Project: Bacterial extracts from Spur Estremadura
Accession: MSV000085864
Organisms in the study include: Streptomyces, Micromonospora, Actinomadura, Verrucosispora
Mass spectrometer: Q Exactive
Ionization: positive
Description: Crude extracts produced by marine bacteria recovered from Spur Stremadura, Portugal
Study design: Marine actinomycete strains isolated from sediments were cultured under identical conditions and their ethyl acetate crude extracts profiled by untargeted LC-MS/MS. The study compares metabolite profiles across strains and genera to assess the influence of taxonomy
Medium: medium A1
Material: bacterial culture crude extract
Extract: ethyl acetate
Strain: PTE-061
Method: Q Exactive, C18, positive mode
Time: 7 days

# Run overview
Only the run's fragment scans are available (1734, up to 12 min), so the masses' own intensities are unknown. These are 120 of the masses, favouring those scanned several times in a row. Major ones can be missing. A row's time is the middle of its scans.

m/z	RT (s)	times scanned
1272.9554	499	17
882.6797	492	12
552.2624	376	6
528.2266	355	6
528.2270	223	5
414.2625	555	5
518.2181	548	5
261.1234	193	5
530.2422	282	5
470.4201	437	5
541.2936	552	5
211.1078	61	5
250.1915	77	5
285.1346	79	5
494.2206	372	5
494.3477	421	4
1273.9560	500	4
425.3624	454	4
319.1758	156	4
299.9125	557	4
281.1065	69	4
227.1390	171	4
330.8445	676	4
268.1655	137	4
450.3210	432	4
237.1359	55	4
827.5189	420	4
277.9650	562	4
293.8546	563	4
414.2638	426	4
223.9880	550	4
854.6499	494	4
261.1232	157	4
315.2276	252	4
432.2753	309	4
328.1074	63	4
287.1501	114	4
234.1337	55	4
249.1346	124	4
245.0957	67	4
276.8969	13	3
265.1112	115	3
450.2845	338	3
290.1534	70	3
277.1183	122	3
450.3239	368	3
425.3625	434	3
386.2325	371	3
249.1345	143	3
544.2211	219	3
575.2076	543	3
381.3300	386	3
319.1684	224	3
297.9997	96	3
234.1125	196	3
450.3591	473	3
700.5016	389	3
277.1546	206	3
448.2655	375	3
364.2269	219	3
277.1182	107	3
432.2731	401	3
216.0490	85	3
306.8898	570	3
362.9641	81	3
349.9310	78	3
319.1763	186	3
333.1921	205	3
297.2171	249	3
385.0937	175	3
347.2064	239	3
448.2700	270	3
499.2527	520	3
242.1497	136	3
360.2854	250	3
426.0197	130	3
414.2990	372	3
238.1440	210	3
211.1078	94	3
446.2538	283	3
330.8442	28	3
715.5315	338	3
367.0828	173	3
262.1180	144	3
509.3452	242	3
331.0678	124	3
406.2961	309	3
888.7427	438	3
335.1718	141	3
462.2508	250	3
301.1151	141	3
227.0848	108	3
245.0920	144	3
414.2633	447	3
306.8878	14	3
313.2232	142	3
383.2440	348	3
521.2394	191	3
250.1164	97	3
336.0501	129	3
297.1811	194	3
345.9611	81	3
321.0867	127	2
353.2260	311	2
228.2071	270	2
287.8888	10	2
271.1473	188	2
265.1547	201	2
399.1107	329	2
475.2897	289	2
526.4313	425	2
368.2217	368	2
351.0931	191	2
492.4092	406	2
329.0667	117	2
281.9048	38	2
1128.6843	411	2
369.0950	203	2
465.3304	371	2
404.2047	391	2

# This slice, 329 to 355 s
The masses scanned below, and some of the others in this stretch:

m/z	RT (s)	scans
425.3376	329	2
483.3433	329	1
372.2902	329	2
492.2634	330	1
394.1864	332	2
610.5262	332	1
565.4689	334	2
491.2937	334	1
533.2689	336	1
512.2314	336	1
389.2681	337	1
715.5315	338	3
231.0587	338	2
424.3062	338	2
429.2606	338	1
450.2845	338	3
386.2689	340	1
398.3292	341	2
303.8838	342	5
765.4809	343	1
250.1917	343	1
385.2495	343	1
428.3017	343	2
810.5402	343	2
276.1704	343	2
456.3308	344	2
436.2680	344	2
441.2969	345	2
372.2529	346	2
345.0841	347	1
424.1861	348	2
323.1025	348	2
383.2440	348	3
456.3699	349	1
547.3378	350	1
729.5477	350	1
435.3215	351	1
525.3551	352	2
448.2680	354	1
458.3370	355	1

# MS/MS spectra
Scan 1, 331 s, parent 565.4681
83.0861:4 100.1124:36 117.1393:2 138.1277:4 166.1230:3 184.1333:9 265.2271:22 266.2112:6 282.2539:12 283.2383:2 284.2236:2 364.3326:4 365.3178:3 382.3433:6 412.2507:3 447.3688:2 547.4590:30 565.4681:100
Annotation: Tentative composition C32H61N4O4+. Estimated probability 0.51.
Fragment ions: m/z 565.4681 C32H61N4O4+ (precursor) | m/z 547.4590 C32H59N4O3+ (loss of H2O) | m/z 447.3688 C26H47N4O2+ | m/z 382.3433 C22H44N3O2+ | m/z 365.3178 C22H41N2O2+ | m/z 364.3326 C22H42N3O+ | m/z 283.2383 C16H31N2O2+ | m/z 282.2539 C16H32N3O+ | m/z 266.2112 C16H28NO2+ | m/z 265.2271 C16H29N2O+ | m/z 184.1333 C10H18NO2+ | m/z 166.1230 C10H16NO+ | m/z 138.1277 C9H16N+ | m/z 117.1393 C6H17N2+ | m/z 100.1124 C6H14N+ | m/z 83.0861 C6H11+

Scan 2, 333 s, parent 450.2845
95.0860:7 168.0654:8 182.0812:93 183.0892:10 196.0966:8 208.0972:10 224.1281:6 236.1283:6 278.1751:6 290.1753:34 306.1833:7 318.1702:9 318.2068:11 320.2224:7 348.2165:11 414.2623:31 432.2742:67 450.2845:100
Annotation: Composition C25H40NO6+; not identified further. Estimated probability 1.00. Likely class: Prenol lipids.
Fragment ions: m/z 450.2845 C25H40NO6+ (precursor) | m/z 432.2742 C25H38NO5+ (loss of H2O) | m/z 348.2165 C20H30NO4+ | m/z 320.2224 C19H30NO3+ | m/z 318.2068 C19H28NO3+ | m/z 318.1702 C18H24NO4+ | m/z 290.1753 C17H24NO3+ | m/z 278.1751 C16H24NO3+ | m/z 236.1283 C13H18NO3+ | m/z 224.1281 C12H18NO3+ | m/z 208.0972 C11H14NO3+ | m/z 196.0966 C10H14NO3+ | m/z 183.0892 C9H13NO3+• | m/z 182.0812 C9H12NO3+ | m/z 168.0654 C8H10NO3+ | m/z 95.0860 C7H11+

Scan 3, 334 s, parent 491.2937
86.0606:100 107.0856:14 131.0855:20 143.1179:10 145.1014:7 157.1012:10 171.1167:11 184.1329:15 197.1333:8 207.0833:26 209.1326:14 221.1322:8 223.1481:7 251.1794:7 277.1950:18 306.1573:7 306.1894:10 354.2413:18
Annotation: Tentative composition C27H43N2O4S+. Estimated probability 0.80.
Fragment ions: m/z 306.1894 C18H28NOS+ | m/z 207.0833 C12H15OS+ | m/z 197.1333 C15H17+ | m/z 184.1329 C10H18NO2+ | m/z 171.1167 C13H15+ | m/z 157.1012 C12H13+ | m/z 145.1014 C11H13+ | m/z 143.1179 C7H15N2O+ | m/z 131.0855 C10H11+ | m/z 107.0856 C8H11+ | m/z 86.0606 C4H8NO+

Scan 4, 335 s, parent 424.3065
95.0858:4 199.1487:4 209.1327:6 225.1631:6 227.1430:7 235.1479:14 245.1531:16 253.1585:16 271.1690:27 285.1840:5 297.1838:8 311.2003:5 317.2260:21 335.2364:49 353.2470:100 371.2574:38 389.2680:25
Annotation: Composition C24H42NO5+; not identified further. Estimated probability 1.00. Likely class: Steroids and steroid derivatives.
Fragment ions: m/z 389.2680 C24H37O4+ (loss of H2O + NH3) | m/z 371.2574 C24H35O3+ (loss of 2 H2O + NH3) | m/z 353.2470 C24H33O2+ | m/z 335.2364 C24H31O+ | m/z 311.2003 C21H27O2+ | m/z 227.1430 C16H19O+ | m/z 225.1631 C17H21+ | m/z 209.1327 C16H17+ | m/z 199.1487 C15H19+ | m/z 95.0858 C7H11+

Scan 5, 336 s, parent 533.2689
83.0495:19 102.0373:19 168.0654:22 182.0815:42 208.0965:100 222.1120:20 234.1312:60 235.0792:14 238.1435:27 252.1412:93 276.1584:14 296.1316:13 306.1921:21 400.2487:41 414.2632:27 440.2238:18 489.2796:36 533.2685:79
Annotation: Neutral losses: CO2 to 489.2796. Low-mass fragments fit 168.0654 C8H10NO3+, 83.0495 C5H7O+. Tentative formulas, best first: C28H41N2O6S+, score 0.25. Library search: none.

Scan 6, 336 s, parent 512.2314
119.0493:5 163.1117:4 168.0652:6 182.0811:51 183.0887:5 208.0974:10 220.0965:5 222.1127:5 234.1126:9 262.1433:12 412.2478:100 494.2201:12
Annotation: Tentative composition C25H38NO8S+. Estimated probability 0.73.
Fragment ions: m/z 494.2201 C25H36NO7S+ (loss of H2O) | m/z 412.2478 C25H34NO4+ | m/z 262.1433 C15H20NO3+ | m/z 234.1126 C13H16NO3+ | m/z 222.1127 C12H16NO3+ | m/z 220.0965 C12H14NO3+ | m/z 208.0974 C11H14NO3+ | m/z 182.0811 C9H12NO3+ | m/z 168.0652 C8H10NO3+ | m/z 163.1117 C11H15O+ | m/z 119.0493 C8H7O+

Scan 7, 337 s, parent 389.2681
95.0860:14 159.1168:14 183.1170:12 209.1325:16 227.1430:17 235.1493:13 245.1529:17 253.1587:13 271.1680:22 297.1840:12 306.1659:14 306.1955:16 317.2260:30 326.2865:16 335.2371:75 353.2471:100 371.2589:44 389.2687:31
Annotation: Composition C24H37O4+; not identified further. Estimated probability 1.00. Likely class: Steroids and steroid derivatives.
Fragment ions: m/z 389.2687 C24H37O4+ (precursor) | m/z 371.2589 C24H35O3+ (loss of H2O) | m/z 353.2471 C24H33O2+ (loss of 2 H2O) | m/z 335.2371 C24H31O+ (loss of 3 H2O) | m/z 317.2260 C24H29+ | m/z 245.1529 C16H21O2+ | m/z 227.1430 C16H19O+ | m/z 209.1325 C16H17+ | m/z 183.1170 C14H15+ | m/z 159.1168 C12H15+ | m/z 95.0860 C7H11+

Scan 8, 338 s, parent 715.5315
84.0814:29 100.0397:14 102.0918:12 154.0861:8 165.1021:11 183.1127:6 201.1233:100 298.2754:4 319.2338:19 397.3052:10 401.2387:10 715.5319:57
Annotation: Likely formula C36H70N6O8 ([M+H]+, ion C36H71N6O8+). Estimated probability 0.98. Likely class: Fatty Acyls.
Fragment ions: m/z 715.5319 C36H71N6O8+ (precursor) | m/z 401.2387 C18H33N4O6+ | m/z 319.2338 C14H31N4O4+ | m/z 298.2754 C18H36NO2+ | m/z 201.1233 C9H17N2O3+ | m/z 183.1127 C9H15N2O2+ | m/z 165.1021 C9H13N2O+ | m/z 154.0861 C8H12NO2+ | m/z 102.0918 C5H12NO+ | m/z 100.0397 C4H6NO2+ | m/z 84.0814 C5H10N+
Chance of each structure for C36H70N6O8 [M+H]+: CC(C)CCCCCCCCCC(=O)N(O)CCCCCNC(=O)CCC(=O)N(O)CCCCCNC(=O)CCC(=O)N(O)CCCCCN 0.24 | CCCCCCCCCCCCC(=O)N(O)CCCCCNC(=O)CCC(=O)N(O)CCCCCNC(=O)CCC(=O)N(O)CCCCCN 0.14 | something else 0.62

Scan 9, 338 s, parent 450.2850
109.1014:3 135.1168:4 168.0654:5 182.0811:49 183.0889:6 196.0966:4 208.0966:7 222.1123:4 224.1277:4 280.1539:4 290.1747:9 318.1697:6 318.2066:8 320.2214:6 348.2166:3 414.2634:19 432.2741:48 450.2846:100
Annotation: Composition C25H40NO6+; not identified further. Estimated probability 1.00. Likely class: Prenol lipids.
Fragment ions: m/z 450.2846 C25H40NO6+ (precursor) | m/z 432.2741 C25H38NO5+ (loss of H2O) | m/z 414.2634 C25H36NO4+ (loss of 2 H2O) | m/z 348.2166 C20H30NO4+ | m/z 320.2214 C19H30NO3+ | m/z 318.2066 C19H28NO3+ | m/z 318.1697 C18H24NO4+ | m/z 290.1747 C17H24NO3+ | m/z 280.1539 C15H22NO4+ | m/z 224.1277 C12H18NO3+ | m/z 222.1123 C12H16NO3+ | m/z 208.0966 C11H14NO3+ | m/z 196.0966 C10H14NO3+ | m/z 183.0889 C9H13NO3+• | m/z 182.0811 C9H12NO3+ | m/z 168.0654 C8H10NO3+ | m/z 135.1168 C10H15+ | m/z 109.1014 C8H13+

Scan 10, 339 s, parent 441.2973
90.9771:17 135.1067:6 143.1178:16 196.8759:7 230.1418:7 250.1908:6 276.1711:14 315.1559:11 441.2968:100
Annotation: Tentative composition C26H42NaO4+. A better scan would help confirm this.

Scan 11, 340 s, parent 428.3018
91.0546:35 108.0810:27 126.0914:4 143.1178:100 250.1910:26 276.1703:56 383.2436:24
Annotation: Neutral losses: C2H7N to 383.2436. Tentative formulas, best first: C24H38N5O2+, score 0.66. Top candidate: [M+H]+ of C24H37N5O2. If C24H38N5O2+: peaks explained: 383.2436 C22H31N4O2+, 276.1703 C15H22N3O2+, 250.1910 C14H24N3O+, 143.1178 C7H15N2O+, 126.0914 C7H12NO+, 108.0810 C7H10N+, 91.0546 C7H7+. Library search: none.

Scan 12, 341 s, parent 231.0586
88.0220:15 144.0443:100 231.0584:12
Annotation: [M+H]+ of C12H10N2OS; best candidate, uncertain: 3-(4,5-dihydro-1,3-thiazole-2-carbonyl)-1H-indole, O=C(C1=NCCS1)c1c[nH]c2ccccc12. Estimated probability 0.56. Likely class: Indoles and derivatives.
Fragment ions: m/z 231.0584 C12H11N2OS+ (precursor) | m/z 144.0443 C9H6NO+ (loss of C3H5NS) | m/z 88.0220 C3H6NS+
Chance of each structure for C12H10N2OS [M+H]+: 3-(4,5-dihydro-1,3-thiazole-2-carbonyl)-1H-indole, O=C(C1=NCCS1)c1c[nH]c2ccccc12 0.56 | something else 0.44

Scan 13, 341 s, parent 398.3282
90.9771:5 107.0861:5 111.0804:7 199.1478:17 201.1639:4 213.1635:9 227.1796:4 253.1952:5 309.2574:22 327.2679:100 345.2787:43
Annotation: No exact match. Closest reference: trihydroxycholestanoic acid, CC(CCCC(C)C1CCC2C3C(O)CC4CC(O)CCC4(C)C3CC(O)C12C)C(=O)O ([M+NH4]+ 468.3684), shifted by -70.0419 (-C4H6O). Formula C23H40O4, [M+NH4]+. The formula is firmer than the structure.
Fragment ions: m/z 345.2787 C23H37O2+ (loss of 2 H2O + NH3) | m/z 327.2679 C23H35O+ | m/z 309.2574 C23H33+ | m/z 213.1635 C16H21+ | m/z 201.1639 C15H21+ | m/z 199.1478 C15H19+ | m/z 107.0861 C8H11+

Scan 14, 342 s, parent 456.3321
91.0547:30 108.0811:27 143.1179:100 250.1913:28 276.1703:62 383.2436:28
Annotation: Tentative composition C25H46NO6+. This ion alone may not settle the call. Some main peaks are unassigned, so the spectrum may be mixed.

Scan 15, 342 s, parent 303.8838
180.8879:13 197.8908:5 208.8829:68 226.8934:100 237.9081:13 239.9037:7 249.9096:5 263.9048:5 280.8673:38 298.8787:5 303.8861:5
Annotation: Reads as inorganic or metal-containing ion. Estimated probability 0.80.

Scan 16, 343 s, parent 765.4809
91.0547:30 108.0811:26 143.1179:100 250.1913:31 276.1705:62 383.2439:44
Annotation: [2M+H]+ of C22H30N4O2; best candidate, uncertain: 1-benzyl-3-[6-(benzylcarbamoylamino)hexyl]urea, O=C(NCCCCCCNC(=O)NCc1ccccc1)NCc1ccccc1. This ion alone may not settle the call. Estimated probability 0.59.
Fragment ions: m/z 383.2439 C22H31N4O2+ | m/z 276.1705 C15H22N3O2+ | m/z 250.1913 C14H24N3O+ | m/z 143.1179 C7H15N2O+ | m/z 108.0811 C7H10N+ | m/z 91.0547 C7H7+

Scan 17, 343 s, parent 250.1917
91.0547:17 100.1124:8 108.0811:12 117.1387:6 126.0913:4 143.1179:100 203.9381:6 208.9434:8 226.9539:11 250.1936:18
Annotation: Tentative formulas, best first: C14H24N3O+, score 0.82. Top candidate: [M+H]+ of C14H23N3O. If C14H24N3O+: peaks explained: 143.1179 C7H15N2O+, 126.0913 C7H12NO+, 117.1387 C6H17N2+, 108.0811 C7H10N+, 100.1124 C6H14N+, 91.0547 C7H7+. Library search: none.

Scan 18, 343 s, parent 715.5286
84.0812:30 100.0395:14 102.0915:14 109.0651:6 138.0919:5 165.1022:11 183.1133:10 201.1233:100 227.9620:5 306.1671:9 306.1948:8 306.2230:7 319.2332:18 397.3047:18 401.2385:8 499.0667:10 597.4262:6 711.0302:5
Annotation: Likely formula C36H70N6O8 ([M+H]+, ion C36H71N6O8+). Estimated probability 0.94. Likely class: Fatty Acyls.
Fragment ions: m/z 401.2385 C18H33N4O6+ | m/z 319.2332 C14H31N4O4+ | m/z 306.2230 C22H28N+ | m/z 306.1671 C12H24N3O6+ | m/z 201.1233 C9H17N2O3+ | m/z 183.1133 C9H15N2O2+ | m/z 165.1022 C9H13N2O+ | m/z 138.0919 C8H12NO+ | m/z 109.0651 C7H9O+ | m/z 102.0915 C5H12NO+ | m/z 100.0395 C4H6NO2+ | m/z 84.0812 C5H10N+
Chance of each structure for C36H70N6O8 [M+H]+: CC(C)CCCCCCCCCC(=O)N(O)CCCCCNC(=O)CCC(=O)N(O)CCCCCNC(=O)CCC(=O)N(O)CCCCCN 0.24 | CCCCCCCCCCCCC(=O)N(O)CCCCCNC(=O)CCC(=O)N(O)CCCCCNC(=O)CCC(=O)N(O)CCCCCN 0.14 | something else 0.62

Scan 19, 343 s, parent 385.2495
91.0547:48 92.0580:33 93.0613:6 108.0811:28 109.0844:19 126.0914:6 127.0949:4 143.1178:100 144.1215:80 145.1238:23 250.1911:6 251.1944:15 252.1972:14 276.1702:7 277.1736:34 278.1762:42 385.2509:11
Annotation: Low-mass fragments fit 143.1178 C7H15N2O+, 126.0914 C7H12NO+, 108.0811 C7H10N+, 91.0547 C7H7+. No formula scored well. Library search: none.

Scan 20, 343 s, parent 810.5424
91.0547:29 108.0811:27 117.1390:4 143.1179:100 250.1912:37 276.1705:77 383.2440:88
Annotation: Low-mass fragments fit 143.1179 C7H15N2O+, 108.0811 C7H10N+, 91.0547 C7H7+. No formula scored well. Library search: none.

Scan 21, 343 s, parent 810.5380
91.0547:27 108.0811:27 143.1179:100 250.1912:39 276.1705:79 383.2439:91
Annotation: Low-mass fragments fit 143.1179 C7H15N2O+, 108.0811 C7H10N+, 91.0547 C7H7+. No formula scored well. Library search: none.

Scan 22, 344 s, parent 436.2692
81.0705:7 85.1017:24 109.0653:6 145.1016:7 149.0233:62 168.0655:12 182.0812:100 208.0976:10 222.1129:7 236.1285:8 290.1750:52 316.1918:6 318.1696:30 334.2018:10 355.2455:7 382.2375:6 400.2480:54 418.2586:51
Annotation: Likely formula C24H37NO6 ([M+H]+, ion C24H38NO6+). Estimated probability 0.98. Likely class: Prenol lipids.
Fragment ions: m/z 418.2586 C24H36NO5+ (loss of H2O) | m/z 400.2480 C24H34NO4+ (loss of 2 H2O) | m/z 382.2375 C24H32NO3+ (loss of 3 H2O) | m/z 334.2018 C19H28NO4+ | m/z 318.1696 C18H24NO4+ | m/z 316.1918 C19H26NO3+ | m/z 290.1750 C17H24NO3+ | m/z 236.1285 C13H18NO3+ | m/z 222.1129 C12H16NO3+ | m/z 208.0976 C11H14NO3+ | m/z 182.0812 C9H12NO3+ | m/z 168.0655 C8H10NO3+ | m/z 149.0233 C8H5O3+ | m/z 145.1016 C11H13+ | m/z 109.0653 C7H9O+ | m/z 85.1017 C6H13+ | m/z 81.0705 C6H9+

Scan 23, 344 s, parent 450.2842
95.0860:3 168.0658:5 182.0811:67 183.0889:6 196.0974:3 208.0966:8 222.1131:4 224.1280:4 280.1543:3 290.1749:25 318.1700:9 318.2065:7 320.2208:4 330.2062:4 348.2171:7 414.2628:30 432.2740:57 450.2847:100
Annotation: Composition C25H40NO6+; not identified further. Estimated probability 1.00. Likely class: Prenol lipids.
Fragment ions: m/z 450.2847 C25H40NO6+ (precursor) | m/z 432.2740 C25H38NO5+ (loss of H2O) | m/z 414.2628 C25H36NO4+ (loss of 2 H2O) | m/z 348.2171 C20H30NO4+ | m/z 330.2062 C20H28NO3+ | m/z 318.2065 C19H28NO3+ | m/z 318.1700 C18H24NO4+ | m/z 290.1749 C17H24NO3+ | m/z 280.1543 C15H22NO4+ | m/z 224.1280 C12H18NO3+ | m/z 222.1131 C12H16NO3+ | m/z 208.0966 C11H14NO3+ | m/z 196.0974 C10H14NO3+ | m/z 182.0811 C9H12NO3+ | m/z 168.0658 C8H10NO3+ | m/z 95.0860 C7H11+

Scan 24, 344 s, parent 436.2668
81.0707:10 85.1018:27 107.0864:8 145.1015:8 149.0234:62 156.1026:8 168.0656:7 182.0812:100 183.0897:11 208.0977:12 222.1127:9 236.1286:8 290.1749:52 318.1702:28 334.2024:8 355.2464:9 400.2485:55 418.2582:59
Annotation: Likely formula C24H37NO6 ([M+H]+, ion C24H38NO6+). Estimated probability 0.97.
Fragment ions: m/z 418.2582 C24H36NO5+ (loss of H2O) | m/z 400.2485 C24H34NO4+ (loss of 2 H2O) | m/z 334.2024 C19H28NO4+ | m/z 318.1702 C18H24NO4+ | m/z 290.1749 C17H24NO3+ | m/z 236.1286 C13H18NO3+ | m/z 222.1127 C12H16NO3+ | m/z 208.0977 C11H14NO3+ | m/z 183.0897 C9H13NO3+• | m/z 182.0812 C9H12NO3+ | m/z 168.0656 C8H10NO3+ | m/z 156.1026 C8H14NO2+ | m/z 149.0234 C8H5O3+ | m/z 145.1015 C11H13+ | m/z 107.0864 C8H11+ | m/z 85.1018 C6H13+ | m/z 81.0707 C6H9+

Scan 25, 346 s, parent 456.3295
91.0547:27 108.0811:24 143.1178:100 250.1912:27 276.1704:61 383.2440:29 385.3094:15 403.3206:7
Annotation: Low-mass fragments fit 143.1178 C7H15N2O+, 108.0811 C7H10N+, 91.0547 C7H7+. No formula scored well. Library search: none.

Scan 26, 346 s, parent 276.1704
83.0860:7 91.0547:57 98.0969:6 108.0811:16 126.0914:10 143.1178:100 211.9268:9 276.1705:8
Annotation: Tentative formulas, best first: C15H22N3O2+, score 0.81. Top candidate: [M+H]+ of C15H21N3O2. If C15H22N3O2+: assigned product ions: 143.1178 C7H15N2O+, 126.0914 C7H12NO+, 108.0811 C7H10N+, 98.0969 C6H12N+, 91.0547 C7H7+, 83.0860 C6H11+. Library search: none.

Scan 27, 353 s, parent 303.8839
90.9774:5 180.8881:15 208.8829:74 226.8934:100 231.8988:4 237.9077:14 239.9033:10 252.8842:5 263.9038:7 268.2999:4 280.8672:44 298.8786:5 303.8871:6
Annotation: Reads as inorganic or metal-containing ion. Estimated probability 0.80.

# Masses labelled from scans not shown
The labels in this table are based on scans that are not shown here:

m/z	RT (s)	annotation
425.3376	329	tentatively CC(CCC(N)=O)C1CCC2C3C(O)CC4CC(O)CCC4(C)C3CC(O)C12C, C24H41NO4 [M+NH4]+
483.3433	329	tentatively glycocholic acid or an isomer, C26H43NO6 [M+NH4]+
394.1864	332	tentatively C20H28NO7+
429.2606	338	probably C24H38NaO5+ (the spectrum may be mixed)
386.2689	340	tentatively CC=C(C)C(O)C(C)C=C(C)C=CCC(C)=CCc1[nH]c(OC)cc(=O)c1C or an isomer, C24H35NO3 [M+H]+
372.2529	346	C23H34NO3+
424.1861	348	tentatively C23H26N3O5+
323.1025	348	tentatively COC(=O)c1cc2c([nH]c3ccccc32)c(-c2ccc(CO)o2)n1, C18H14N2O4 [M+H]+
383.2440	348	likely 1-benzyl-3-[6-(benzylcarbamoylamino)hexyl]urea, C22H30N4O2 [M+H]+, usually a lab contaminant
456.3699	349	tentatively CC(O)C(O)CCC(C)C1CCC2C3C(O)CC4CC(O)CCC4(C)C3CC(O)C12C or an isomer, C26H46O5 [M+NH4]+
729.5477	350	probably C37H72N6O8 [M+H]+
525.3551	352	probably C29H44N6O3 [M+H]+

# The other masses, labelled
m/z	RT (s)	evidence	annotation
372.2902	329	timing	probably [M+H-2H2O]+ of the molecule that gives 425.3376 (C24H41NO4)
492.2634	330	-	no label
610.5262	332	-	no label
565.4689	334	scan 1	tentatively C32H61N4O4+
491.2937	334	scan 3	tentatively C27H43N2O4S+
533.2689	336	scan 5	no label
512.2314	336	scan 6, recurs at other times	tentatively C25H38NO8S+ (perhaps background, or a peak's tail)
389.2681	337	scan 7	C24H37O4+
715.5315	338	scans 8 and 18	probably C36H70N6O8 [M+H]+
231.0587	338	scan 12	tentatively 3-(4,5-dihydro-1,3-thiazole-2-carbonyl)-1H-indole, C12H10N2OS [M+H]+
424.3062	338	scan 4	C24H42NO5+
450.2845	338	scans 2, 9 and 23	C25H40NO6+
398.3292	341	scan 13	probably C23H40O4 [M+NH4]+
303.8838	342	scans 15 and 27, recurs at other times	probably an inorganic or metal-containing ion (perhaps background, or a peak's tail)
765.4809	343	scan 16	tentatively 1-benzyl-3-[6-(benzylcarbamoylamino)hexyl]urea, C22H30N4O2 [2M+H]+, usually a lab contaminant
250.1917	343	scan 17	no label
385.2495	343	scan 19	no label
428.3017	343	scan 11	no label
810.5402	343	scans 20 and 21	no label
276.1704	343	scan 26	no label
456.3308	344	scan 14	tentatively C25H46NO6+ (the spectrum may be mixed)
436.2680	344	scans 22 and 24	probably C24H37NO6 [M+H]+
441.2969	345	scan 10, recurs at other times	tentatively C26H42NaO4+ (perhaps background, or a peak's tail)
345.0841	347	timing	probably [M+Na]+ of the molecule that gives 323.1025 (C18H14N2O4)
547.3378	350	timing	probably [M+Na]+ of the molecule that gives 525.3551 (C29H44N6O3)
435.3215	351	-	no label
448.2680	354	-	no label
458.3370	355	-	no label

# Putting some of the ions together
- At 329 s, 2 masses probably come from one molecule, tentatively CC(CCC(N)=O)C1CCC2C3C(O)CC4CC(O)CCC4(C)C3CC(O)C12C (C24H41NO4): 425.3376 [M+NH4]+ and 372.2902 [M+H-2H2O]+.
- At 348 s, 2 masses probably come from one molecule, tentatively COC(=O)c1cc2c([nH]c3ccccc32)c(-c2ccc(CO)o2)n1 (C18H14N2O4): 323.1025 [M+H]+ and 345.0841 [M+Na]+.
- At 352 s, 2 masses probably come from one molecule, C29H44N6O3: 525.3551 [M+H]+ and 547.3378 [M+Na]+.